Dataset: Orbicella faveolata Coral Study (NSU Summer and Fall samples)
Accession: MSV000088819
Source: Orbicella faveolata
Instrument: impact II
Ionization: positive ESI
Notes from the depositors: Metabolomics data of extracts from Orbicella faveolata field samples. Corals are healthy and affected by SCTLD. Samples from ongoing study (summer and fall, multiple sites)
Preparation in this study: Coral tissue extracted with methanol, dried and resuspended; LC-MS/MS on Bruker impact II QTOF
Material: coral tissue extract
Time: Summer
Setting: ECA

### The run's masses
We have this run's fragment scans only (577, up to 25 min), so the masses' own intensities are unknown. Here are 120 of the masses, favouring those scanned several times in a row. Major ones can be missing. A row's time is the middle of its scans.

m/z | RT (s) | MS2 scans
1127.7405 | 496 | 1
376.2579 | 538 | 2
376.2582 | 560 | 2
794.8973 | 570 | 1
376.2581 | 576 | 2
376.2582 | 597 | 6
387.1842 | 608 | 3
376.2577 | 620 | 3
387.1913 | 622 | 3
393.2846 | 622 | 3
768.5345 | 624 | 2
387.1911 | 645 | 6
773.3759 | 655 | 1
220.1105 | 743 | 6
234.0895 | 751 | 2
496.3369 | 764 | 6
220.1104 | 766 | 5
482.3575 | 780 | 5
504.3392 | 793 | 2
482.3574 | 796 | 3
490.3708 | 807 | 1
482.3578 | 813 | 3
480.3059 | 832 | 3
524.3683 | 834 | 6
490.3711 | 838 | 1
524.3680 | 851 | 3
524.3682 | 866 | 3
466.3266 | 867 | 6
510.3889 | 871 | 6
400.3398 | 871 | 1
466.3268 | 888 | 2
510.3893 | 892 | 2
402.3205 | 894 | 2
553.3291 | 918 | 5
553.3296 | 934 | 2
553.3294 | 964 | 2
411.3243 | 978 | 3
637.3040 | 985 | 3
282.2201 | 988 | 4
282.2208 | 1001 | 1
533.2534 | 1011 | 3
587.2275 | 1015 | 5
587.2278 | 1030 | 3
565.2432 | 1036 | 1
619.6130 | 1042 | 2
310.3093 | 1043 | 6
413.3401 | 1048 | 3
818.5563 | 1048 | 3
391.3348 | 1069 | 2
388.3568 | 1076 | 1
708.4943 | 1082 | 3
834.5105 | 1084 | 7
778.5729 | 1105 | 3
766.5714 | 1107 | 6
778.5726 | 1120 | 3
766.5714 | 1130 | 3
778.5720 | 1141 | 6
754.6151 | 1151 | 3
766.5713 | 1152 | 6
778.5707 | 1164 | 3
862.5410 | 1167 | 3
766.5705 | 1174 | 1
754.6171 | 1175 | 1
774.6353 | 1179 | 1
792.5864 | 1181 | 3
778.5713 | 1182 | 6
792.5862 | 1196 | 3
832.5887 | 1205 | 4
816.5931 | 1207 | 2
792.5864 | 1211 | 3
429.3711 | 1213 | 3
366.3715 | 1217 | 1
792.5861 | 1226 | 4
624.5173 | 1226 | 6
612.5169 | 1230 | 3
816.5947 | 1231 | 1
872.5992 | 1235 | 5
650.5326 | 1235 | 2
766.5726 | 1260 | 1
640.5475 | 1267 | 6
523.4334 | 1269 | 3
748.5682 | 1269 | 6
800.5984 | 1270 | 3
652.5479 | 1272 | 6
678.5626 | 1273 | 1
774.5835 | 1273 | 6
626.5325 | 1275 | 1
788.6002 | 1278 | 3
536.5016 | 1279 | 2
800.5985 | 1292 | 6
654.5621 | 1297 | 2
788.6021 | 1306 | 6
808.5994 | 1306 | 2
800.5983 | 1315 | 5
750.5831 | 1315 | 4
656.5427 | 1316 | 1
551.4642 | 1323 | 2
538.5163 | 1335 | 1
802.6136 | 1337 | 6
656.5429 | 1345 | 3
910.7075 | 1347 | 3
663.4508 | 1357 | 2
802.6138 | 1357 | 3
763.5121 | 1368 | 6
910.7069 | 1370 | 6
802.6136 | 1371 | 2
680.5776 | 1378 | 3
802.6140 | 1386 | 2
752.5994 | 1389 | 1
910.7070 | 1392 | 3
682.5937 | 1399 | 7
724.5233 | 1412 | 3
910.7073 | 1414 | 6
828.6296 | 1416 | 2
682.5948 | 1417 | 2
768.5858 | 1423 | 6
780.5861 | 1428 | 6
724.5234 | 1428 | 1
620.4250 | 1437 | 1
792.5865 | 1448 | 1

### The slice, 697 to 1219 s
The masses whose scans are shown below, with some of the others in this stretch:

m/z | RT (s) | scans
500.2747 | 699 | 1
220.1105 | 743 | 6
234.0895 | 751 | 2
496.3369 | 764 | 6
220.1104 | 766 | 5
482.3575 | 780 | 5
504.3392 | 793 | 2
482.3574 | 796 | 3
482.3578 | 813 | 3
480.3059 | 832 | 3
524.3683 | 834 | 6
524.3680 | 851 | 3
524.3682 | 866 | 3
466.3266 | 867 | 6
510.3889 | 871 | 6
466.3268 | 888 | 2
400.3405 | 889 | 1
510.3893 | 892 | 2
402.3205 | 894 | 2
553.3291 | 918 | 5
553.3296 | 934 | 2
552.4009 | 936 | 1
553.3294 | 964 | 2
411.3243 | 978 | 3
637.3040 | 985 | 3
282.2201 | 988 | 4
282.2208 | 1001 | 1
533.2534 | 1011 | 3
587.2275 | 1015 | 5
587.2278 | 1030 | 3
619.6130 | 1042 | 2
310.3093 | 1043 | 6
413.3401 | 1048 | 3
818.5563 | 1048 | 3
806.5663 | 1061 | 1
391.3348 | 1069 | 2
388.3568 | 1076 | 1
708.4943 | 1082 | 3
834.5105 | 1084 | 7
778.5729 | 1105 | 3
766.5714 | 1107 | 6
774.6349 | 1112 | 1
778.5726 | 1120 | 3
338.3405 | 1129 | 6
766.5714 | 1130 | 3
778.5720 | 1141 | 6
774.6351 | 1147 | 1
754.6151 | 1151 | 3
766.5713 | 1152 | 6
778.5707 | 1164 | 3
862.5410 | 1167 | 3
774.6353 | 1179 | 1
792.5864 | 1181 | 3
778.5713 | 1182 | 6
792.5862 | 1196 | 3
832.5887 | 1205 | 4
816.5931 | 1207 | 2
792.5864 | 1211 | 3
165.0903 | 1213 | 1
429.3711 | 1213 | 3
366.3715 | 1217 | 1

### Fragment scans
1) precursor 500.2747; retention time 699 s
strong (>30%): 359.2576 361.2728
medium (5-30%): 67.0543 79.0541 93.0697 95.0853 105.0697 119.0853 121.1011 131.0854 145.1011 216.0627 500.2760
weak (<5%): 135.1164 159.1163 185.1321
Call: Level 3: LPE 20:5 | C25H42NO7P | [M+H]+. Double-bond position and branching are not determined.
Fragment ions: 67.0543 C5H7+ | 79.0541 C6H7+ | 93.0697 C7H9+ | 95.0853 C7H11+ | 105.0697 C8H9+ | 119.0853 C9H11+ | 121.1011 C9H13+ | 131.0854 C10H11+ | 135.1164 C10H15+ | 145.1011 C11H13+ | 159.1163 C12H15+ | 216.0627 C5H15NO6P+ | 359.2576 C23H35O3+ | 361.2728 C23H37O3+ | 500.2760 precursor

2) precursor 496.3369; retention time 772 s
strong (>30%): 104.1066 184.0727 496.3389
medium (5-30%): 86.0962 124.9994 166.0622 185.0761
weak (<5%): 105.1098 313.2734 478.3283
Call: LPC 16:0, C24H50NO7P, [M+H]+; lysophosphatidylcholine by its class-specific fragments.
Fragment ions: 86.0962 C5H12N+ | 104.1066 C5H14NO+ | 124.9994 C2H6O4P+ | 166.0622 C5H13NO3P+ | 496.3389 precursor

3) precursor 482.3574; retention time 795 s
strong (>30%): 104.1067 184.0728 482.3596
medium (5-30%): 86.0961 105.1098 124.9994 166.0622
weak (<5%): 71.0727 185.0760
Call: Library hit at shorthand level: LPC O-16:0 | C24H52NO6P | [M+H]+. Branching and the place of the chain on the backbone are not determined.
Fragment ions: 86.0961 C5H12N+ | 104.1067 C5H14NO+ | 124.9994 C2H6O4P+ | 166.0622 C5H13NO3P+ | 482.3596 precursor

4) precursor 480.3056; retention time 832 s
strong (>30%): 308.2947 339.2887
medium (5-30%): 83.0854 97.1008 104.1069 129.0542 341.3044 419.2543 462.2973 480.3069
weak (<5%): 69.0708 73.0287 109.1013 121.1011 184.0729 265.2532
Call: [M+H]+ of LPE 18:1, C23H46NO7P (rule-based lipid annotation). The chain is known only by its carbons and double bonds.
Fragment ions: 83.0854 C6H11+ | 97.1008 C7H13+ | 129.0542 C6H9O3+ | 265.2532 C18H33O+ | 308.2947 C20H38NO+ | 339.2887 C21H39O3+ | 341.3044 C21H41O3+ | 419.2543 C21H40O6P+ (loss of C2H7NO) | 462.2973 C23H45NO6P+ (loss of H2O) | 480.3069 precursor

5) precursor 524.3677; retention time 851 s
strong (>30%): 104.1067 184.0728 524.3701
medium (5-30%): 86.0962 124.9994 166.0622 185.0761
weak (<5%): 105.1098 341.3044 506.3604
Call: Level 3: LPC 18:0 | C26H54NO7P | [M+H]+. The spectrum gives chain length, not branching or attachment site.
Fragment ions: 86.0962 C5H12N+ | 104.1067 C5H14NO+ | 124.9994 C2H6O4P+ | 166.0622 C5H13NO3P+ | 524.3701 precursor

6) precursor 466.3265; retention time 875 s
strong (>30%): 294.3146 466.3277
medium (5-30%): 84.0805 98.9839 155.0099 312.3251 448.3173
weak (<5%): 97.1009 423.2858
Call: LPE O-18:1, C23H48NO6P, [M+H]+ (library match). The chain is known only by its carbons and double bonds.
Fragment ions: 84.0805 C5H10N+ | 97.1009 C7H13+ | 98.9839 H4O4P+ | 155.0099 C3H8O5P+ | 294.3146 C20H40N+ | 312.3251 C20H42NO+ | 466.3277 precursor

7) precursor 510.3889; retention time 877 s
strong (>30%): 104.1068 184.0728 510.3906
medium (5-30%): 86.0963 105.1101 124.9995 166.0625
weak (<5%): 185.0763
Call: [M+H]+ of LPC O-18:0, C26H56NO6P; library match, given at the level the spectrum supports. Branching and the place of the chain on the backbone are not determined.
Fragment ions: 86.0963 C5H12N+ | 104.1068 C5H14NO+ | 124.9995 C2H6O4P+ | 166.0625 C5H13NO3P+ | 510.3906 precursor

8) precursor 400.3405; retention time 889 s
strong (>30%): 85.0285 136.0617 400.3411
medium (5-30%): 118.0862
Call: Ion formula C23H46NO4+; adduct and structure open. (p = 1.00).
Fragment ions: 85.0285 C4H5O2+ | 118.0862 C5H12NO2+ | 400.3411 precursor

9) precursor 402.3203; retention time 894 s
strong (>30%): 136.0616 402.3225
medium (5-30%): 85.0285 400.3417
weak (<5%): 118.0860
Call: Likely formula C23H39N5O ([M+H]+, ion C23H40N5O+). (p = 0.98).
Fragment ions: 136.0616 C5H6N5+ | 402.3225 precursor
Structure candidates for C23H39N5O [M+H]+, most likely first: CCCCCCCCCCCCCCCCCC(=O)Nc1ncnc2nc[nH]c12 (in silico) (20%) | something else (80%)

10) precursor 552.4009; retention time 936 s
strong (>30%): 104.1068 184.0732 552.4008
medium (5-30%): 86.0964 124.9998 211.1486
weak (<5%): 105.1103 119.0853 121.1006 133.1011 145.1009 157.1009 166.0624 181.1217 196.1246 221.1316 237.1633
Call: LPC 20:0, C28H58NO7P, [M+H]+; lysophosphatidylcholine by its class-specific fragments.
Fragment ions: 86.0964 C5H12N+ | 104.1068 C5H14NO+ | 119.0853 C9H11+ | 121.1006 C9H13+ | 124.9998 C2H6O4P+ | 211.1486 C16H19+ | 552.4008 precursor

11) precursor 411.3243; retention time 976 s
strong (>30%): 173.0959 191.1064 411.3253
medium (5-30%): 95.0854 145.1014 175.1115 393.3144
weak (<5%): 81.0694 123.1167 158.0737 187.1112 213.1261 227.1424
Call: Ion formula C28H43O2+; adduct and structure open. (p = 1.00).
Fragment ions: 95.0854 C7H11+ | 123.1167 C9H15+ | 145.1014 C11H13+ | 173.0959 C12H13O+ | 175.1115 C12H15O+ | 191.1064 C12H15O2+ | 213.1261 C15H17O+ | 393.3144 C28H41O+ (loss of H2O) | 411.3253 precursor

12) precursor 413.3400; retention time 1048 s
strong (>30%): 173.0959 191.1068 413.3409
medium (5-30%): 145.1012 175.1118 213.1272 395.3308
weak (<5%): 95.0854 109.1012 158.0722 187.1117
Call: Likely formula C28H44O2 ([M+H]+, ion C28H45O2+). (p = 0.98).
Fragment ions: 95.0854 C7H11+ | 145.1012 C11H13+ | 173.0959 C12H13O+ | 175.1118 C12H15O+ | 187.1117 C13H15O+ | 191.1068 C12H15O2+ | 213.1272 C15H17O+ | 395.3308 C28H43O+ (loss of H2O) | 413.3409 precursor
Structure candidates for C28H44O2 [M+H]+, most likely first: CC(C)C(C)CCC(C)C1CCC2C3=C(CCC21C)C1(C)CCC(O)CC1=CC3=O (in silico) (20%) | something else (80%)

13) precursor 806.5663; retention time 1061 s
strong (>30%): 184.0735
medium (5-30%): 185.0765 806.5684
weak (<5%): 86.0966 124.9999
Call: Lipid PC 38:6 (C46H80NO8P, [M+H]+); chains and positions are not fixed. (p = 0.96).
Fragment ions: 86.0966 C5H12N+ | 806.5684 precursor

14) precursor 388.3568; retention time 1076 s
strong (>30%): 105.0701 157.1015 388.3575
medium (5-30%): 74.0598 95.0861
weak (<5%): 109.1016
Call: Best ion formula, uncertain: C26H46NO+. (p = 0.79).
Fragment ions: 74.0598 C3H8NO+ | 95.0861 C7H11+ | 105.0701 C8H9+ | 109.1016 C8H13+ | 157.1015 C12H13+ | 388.3575 precursor

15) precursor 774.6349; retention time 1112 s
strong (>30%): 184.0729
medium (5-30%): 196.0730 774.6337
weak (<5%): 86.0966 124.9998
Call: Likely formula C44H88NO7P ([M+H]+, ion C44H89NO7P+). (p = 0.98).
Fragment ions: 196.0730 C6H15NO4P+ | 774.6337 precursor

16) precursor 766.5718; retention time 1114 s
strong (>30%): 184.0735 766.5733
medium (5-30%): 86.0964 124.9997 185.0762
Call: [M+H]+ of PC O-36:5, C44H80NO7P (rule-based lipid annotation).
Fragment ions: 86.0964 C5H12N+ | 124.9997 C2H6O4P+ | 766.5733 precursor

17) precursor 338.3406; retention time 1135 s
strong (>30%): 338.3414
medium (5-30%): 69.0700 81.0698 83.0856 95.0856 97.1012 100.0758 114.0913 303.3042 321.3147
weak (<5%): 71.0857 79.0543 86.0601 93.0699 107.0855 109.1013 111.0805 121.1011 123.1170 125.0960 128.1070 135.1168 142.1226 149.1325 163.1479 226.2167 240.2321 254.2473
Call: FA 22:1 amide, C22H43NO, [M+H]+ (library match).
Fragment ions: 69.0700 C5H9+ | 71.0857 C5H11+ | 79.0543 C6H7+ | 81.0698 C6H9+ | 83.0856 C6H11+ | 86.0601 C4H8NO+ | 93.0699 C7H9+ | 95.0856 C7H11+ | 97.1012 C7H13+ | 100.0758 C5H10NO+ | 107.0855 C8H11+ | 109.1013 C8H13+ | 111.0805 C7H11O+ | 114.0913 C6H12NO+ | 121.1011 C9H13+ | 123.1170 C9H15+ | 125.0960 C8H13O+ | 128.1070 C7H14NO+ | 135.1168 C10H15+ | 142.1226 C8H16NO+ | 149.1325 C11H17+ | 163.1479 C12H19+ | 226.2167 C14H28NO+ | 240.2321 C15H30NO+ (loss of C7H14) | 254.2473 C16H32NO+ (loss of C6H12) | 303.3042 C22H39+ (loss of H2O + NH3) | 321.3147 C22H41O+ (loss of NH3) | 338.3414 precursor

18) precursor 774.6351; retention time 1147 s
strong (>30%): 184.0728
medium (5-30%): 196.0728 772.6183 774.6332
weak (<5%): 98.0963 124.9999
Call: Lipid: PC O-36:1 (C44H88NO7P, [M+H]+). Only the total of carbons and double bonds is known.
Fragment ions: 98.0963 C6H12N+ | 196.0728 C6H15NO4P+ | 774.6332 precursor

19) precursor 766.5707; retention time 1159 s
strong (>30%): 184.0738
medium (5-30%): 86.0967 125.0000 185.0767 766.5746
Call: Level 3: PC O-36:5 | C44H80NO7P | [M+H]+. Only the total of carbons and double bonds is known.
Fragment ions: 86.0967 C5H12N+ | 125.0000 C2H6O4P+ | 766.5746 precursor

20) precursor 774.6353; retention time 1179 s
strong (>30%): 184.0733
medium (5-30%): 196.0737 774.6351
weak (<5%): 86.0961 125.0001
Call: Likely formula C44H88NO7P ([M+H]+, ion C44H89NO7P+). (p = 0.98).
Fragment ions: 196.0737 C6H15NO4P+ | 774.6351 precursor

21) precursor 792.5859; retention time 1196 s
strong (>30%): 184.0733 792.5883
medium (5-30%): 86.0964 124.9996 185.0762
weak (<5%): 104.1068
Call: Lipid: PC O-38:6 (C46H82NO7P, [M+H]+). Only the total of carbons and double bonds is known.
Fragment ions: 86.0964 C5H12N+ | 124.9996 C2H6O4P+ | 792.5883 precursor

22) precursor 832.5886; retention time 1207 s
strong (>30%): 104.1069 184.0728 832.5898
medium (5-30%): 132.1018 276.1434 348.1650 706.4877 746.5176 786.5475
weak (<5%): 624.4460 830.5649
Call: Level 3: PC 40:7 | C48H82NO8P | [M+H]+. Sum composition; the individual chains are not resolved.
Fragment ions: 104.1069 C5H14NO+ | 132.1018 C6H14NO2+ | 832.5898 precursor

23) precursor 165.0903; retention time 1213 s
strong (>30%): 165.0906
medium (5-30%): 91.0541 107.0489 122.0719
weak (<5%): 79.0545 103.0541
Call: Ion formula C10H13O2+; adduct and structure open. (p = 1.00).
Fragment ions: 79.0545 C6H7+ (loss of C4H6O2) | 91.0541 C7H7+ (loss of C3H6O2) | 103.0541 C8H7+ (loss of C2H6O2) | 107.0489 C7H7O+ (loss of C3H6O) | 122.0719 C8H10O+• | 165.0906 precursor

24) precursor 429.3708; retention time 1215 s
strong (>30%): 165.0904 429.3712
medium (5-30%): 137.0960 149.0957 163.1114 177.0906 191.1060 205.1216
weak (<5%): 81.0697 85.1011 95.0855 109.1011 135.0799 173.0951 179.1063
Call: Ion formula C29H49O2+; adduct and structure open. (p = 0.98).
Fragment ions: 137.0960 C9H13O+ | 149.0957 C10H13O+ | 163.1114 C11H15O+ | 165.0904 C10H13O2+ | 177.0906 C11H13O2+ | 191.1060 C12H15O2+ | 205.1216 C13H17O2+ | 429.3712 precursor
Structure candidates for C29H48O2 [M+H]+, most likely first: Cc1c(C)c2c(c(C)c1O)CCC(C)(C=CCC(C)CCCC(C)CCCC(C)C)O2 (26%) | something else (74%)

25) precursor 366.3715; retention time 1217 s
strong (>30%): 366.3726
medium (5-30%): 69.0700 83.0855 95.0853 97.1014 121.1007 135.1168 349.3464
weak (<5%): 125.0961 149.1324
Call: Ion formula C24H48NO+; adduct and structure open. (p = 1.00).
Fragment ions: 69.0700 C5H9+ | 83.0855 C6H11+ | 95.0853 C7H11+ | 97.1014 C7H13+ | 121.1007 C9H13+ | 125.0961 C8H13O+ | 135.1168 C10H15+ | 149.1324 C11H17+ | 349.3464 C24H45O+ (loss of NH3) | 366.3726 precursor

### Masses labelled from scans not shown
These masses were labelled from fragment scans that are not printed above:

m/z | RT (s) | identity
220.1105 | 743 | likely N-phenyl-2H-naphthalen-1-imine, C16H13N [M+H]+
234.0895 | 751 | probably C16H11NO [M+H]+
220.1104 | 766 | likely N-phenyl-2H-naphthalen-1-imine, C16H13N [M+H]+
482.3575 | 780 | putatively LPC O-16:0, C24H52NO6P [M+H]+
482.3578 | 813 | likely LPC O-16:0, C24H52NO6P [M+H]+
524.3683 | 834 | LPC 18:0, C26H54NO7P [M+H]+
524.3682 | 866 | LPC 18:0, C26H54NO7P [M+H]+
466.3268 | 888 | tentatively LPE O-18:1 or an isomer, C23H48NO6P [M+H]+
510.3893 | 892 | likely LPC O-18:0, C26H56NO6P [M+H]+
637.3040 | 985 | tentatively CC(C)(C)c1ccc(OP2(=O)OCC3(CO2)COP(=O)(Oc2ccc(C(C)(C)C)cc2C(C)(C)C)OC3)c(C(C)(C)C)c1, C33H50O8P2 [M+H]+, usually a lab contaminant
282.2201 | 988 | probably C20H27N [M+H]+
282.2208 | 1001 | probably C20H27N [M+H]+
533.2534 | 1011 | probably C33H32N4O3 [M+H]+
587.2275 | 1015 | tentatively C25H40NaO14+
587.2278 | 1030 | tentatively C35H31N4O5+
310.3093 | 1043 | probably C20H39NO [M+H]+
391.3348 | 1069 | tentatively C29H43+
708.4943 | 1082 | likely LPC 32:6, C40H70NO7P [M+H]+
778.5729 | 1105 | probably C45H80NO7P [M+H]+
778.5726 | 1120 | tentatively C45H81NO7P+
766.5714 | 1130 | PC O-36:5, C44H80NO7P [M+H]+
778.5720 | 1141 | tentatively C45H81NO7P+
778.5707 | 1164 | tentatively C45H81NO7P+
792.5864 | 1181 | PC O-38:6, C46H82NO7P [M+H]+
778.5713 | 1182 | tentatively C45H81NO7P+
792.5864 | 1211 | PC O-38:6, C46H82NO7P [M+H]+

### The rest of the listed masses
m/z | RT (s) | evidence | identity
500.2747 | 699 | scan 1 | LPE 20:5, C25H42NO7P [M+H]+
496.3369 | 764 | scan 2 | LPC 16:0, C24H50NO7P [M+H]+
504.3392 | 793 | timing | probably [M+Na]+ of the molecule that gives 482.3574 (putatively LPC O-16:0)
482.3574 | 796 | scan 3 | putatively LPC O-16:0, C24H52NO6P [M+H]+
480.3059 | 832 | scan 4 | LPE 18:1, C23H46NO7P [M+H]+
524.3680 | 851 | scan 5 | LPC 18:0, C26H54NO7P [M+H]+
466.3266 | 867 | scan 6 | putatively LPE O-18:1, C23H48NO6P [M+H]+
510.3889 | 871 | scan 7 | putatively LPC O-18:0, C26H56NO6P [M+H]+
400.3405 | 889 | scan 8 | C23H46NO4+
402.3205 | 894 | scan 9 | probably C23H39N5O [M+H]+
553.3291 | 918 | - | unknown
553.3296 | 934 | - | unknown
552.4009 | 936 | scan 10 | LPC 20:0, C28H58NO7P [M+H]+
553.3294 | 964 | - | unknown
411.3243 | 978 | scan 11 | C28H43O2+
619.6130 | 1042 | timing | probably [2M+H]+ of the molecule that gives 310.3093 (C20H39NO)
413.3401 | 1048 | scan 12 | probably C28H44O2 [M+H]+
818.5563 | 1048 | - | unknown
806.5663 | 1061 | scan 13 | PC 38:6, C46H80NO8P [M+H]+
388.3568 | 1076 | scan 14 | tentatively C26H46NO+
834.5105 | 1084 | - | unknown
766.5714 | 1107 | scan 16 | PC O-36:5, C44H80NO7P [M+H]+
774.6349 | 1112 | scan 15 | probably C44H88NO7P [M+H]+
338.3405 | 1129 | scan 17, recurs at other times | putatively FA 22:1 amide, C22H43NO [M+H]+, usually a lab contaminant (perhaps background, or a peak's tail)
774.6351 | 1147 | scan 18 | PC O-36:1, C44H88NO7P [M+H]+
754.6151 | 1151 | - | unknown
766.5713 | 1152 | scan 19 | PC O-36:5, C44H80NO7P [M+H]+
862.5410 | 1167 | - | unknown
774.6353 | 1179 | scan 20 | probably C44H88NO7P [M+H]+
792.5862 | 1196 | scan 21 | PC O-38:6, C46H82NO7P [M+H]+
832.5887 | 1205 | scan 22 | PC 40:7, C48H82NO8P [M+H]+
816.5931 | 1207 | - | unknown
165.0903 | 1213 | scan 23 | C10H13O2+
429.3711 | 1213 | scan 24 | C29H49O2+
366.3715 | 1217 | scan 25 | C24H48NO+

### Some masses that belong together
- At 796 s, 2 masses probably come from one molecule, putatively LPC O-16:0 (C24H52NO6P): 482.3574 [M+H]+ and 504.3392 [M+Na]+.
- At 1043 s, 2 masses probably come from one molecule, C20H39NO: 310.3093 [M+H]+ and 619.6130 [2M+H]+.